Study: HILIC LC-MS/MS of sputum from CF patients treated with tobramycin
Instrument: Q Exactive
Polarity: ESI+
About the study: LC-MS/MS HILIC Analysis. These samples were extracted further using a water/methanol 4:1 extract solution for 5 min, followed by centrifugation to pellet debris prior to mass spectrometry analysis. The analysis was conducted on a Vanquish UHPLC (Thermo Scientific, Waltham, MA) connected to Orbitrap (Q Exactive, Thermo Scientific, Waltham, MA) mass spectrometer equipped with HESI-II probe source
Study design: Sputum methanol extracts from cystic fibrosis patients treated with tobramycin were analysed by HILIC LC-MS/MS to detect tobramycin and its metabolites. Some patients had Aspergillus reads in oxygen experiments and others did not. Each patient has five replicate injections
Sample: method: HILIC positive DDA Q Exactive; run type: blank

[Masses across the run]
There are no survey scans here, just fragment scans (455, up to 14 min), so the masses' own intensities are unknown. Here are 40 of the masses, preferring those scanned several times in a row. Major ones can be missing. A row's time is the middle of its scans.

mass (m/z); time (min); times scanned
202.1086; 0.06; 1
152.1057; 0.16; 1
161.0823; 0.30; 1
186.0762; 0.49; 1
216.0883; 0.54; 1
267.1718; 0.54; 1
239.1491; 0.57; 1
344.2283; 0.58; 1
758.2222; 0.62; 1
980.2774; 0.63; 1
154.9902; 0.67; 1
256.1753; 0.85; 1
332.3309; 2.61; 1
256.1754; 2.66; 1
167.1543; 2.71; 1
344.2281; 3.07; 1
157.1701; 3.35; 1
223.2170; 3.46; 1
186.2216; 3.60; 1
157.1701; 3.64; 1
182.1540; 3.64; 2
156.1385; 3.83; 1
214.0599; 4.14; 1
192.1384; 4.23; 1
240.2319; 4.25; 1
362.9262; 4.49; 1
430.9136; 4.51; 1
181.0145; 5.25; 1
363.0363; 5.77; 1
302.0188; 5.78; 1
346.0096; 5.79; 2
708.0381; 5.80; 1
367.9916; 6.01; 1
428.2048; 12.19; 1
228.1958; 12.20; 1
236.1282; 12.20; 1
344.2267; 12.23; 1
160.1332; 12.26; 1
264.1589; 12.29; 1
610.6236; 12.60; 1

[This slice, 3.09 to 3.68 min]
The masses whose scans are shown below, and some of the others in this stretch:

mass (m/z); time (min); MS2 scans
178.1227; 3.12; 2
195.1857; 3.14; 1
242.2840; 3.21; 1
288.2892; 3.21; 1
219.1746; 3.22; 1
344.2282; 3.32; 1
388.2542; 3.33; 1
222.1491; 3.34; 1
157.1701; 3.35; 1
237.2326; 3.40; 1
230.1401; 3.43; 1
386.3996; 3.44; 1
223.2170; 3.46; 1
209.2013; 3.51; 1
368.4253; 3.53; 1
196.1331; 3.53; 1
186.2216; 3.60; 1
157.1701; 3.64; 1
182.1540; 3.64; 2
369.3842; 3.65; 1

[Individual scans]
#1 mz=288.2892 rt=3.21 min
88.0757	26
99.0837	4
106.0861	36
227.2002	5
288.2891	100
Composition C17H38NO2+; not identified further. (p = 1.00).
Peaks: 88.0757 C4H10NO+; 106.0861 C4H12NO2+; 288.2891 C17H38NO2+ (precursor)

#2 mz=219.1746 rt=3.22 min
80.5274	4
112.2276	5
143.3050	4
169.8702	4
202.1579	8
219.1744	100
Best ion formula, uncertain: C15H23O+. This scan alone may not settle the call.

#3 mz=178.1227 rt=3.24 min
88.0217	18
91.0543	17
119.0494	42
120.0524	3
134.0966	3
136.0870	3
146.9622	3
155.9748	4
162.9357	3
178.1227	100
Composition C11H16NO+; not identified further. This scan alone may not settle the call. (p = 0.98).
Peaks: 91.0543 C7H7+; 119.0494 C8H7O+; 134.0966 C9H12N+; 178.1227 C11H16NO+ (precursor)

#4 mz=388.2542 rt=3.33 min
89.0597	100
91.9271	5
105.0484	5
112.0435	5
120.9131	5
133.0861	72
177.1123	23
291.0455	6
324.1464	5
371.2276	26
Tentatively Octaethylene glycol, OCCOCCOCCOCCOCCOCCOCCOCCO (C16H34O9, [M+NH4]+). (p = 0.70). Class: Organooxygen compounds.
Chance of each structure for C16H34O9 [M+NH4]+: Octaethylene glycol, OCCOCCOCCOCCOCCOCCOCCOCCO (0.70); none of these (0.30)
Peaks: 89.0597 C4H9O2+; 133.0861 C6H13O3+; 177.1123 C8H17O4+; 371.2276 C16H35O9+

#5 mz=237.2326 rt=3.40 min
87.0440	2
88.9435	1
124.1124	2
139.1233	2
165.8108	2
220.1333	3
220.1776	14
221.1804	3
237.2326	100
By mass alone: 139.1233 C8H15N2+, 124.1124 C8H14N+. Formula: undetermined. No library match.

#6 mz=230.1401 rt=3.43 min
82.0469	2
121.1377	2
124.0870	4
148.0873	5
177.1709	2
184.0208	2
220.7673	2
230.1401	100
Composition C12H16N5+; not identified further. This scan alone may not settle the call.

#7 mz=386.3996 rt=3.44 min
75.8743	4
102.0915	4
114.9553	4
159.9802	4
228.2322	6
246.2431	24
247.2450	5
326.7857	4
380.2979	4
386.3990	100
Best ion formula, uncertain: C24H52NO2+. (p = 0.87).
Chance of each structure for C24H52NO2 [M]+: didecyl-(2,3-dihydroxypropyl)-methylazanium, CCCCCCCCCC[N+](C)(CCCCCCCCCC)CC(O)CO (0.19); bis(2-hydroxyethyl)-bis(8-methylnonyl)azanium, CC(C)CCCCCCC[N+](CCO)(CCO)CCCCCCCC(C)C (0.03); didecyl-bis(2-hydroxyethyl)azanium, CCCCCCCCCC[N+](CCO)(CCO)CCCCCCCCCC (0.03); none of these (0.75)
Peaks: 102.0915 C5H12NO+; 228.2322 C14H30NO+; 246.2431 C14H32NO2+; 386.3990 C24H52NO2+ (precursor)

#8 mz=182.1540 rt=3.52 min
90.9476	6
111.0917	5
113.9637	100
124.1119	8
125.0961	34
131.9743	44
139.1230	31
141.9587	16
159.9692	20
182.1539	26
Best ion formula, uncertain: C11H20NO+. Much of the strong signal is not assigned to this ion.

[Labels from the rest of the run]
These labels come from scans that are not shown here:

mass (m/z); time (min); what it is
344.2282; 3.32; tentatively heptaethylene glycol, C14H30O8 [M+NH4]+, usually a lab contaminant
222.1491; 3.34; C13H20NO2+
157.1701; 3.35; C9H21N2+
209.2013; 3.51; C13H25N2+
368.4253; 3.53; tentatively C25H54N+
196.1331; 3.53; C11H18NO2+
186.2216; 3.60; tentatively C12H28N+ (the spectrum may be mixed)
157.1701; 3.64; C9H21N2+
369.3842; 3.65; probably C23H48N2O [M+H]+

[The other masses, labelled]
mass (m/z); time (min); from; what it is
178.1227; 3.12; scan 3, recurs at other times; probably C11H16NO+ (perhaps background, or a peak's tail)
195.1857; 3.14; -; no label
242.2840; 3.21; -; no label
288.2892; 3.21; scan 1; C17H38NO2+
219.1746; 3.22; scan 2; tentatively C15H23O+
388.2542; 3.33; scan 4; tentatively Octaethylene glycol, C16H34O9 [M+NH4]+, usually a lab contaminant
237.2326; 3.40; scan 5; no label
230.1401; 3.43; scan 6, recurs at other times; probably C12H16N5+ (perhaps background, or a peak's tail)
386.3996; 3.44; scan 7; tentatively C24H52NO2+
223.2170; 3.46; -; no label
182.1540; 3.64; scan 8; tentatively C11H20NO+ (the spectrum may be mixed)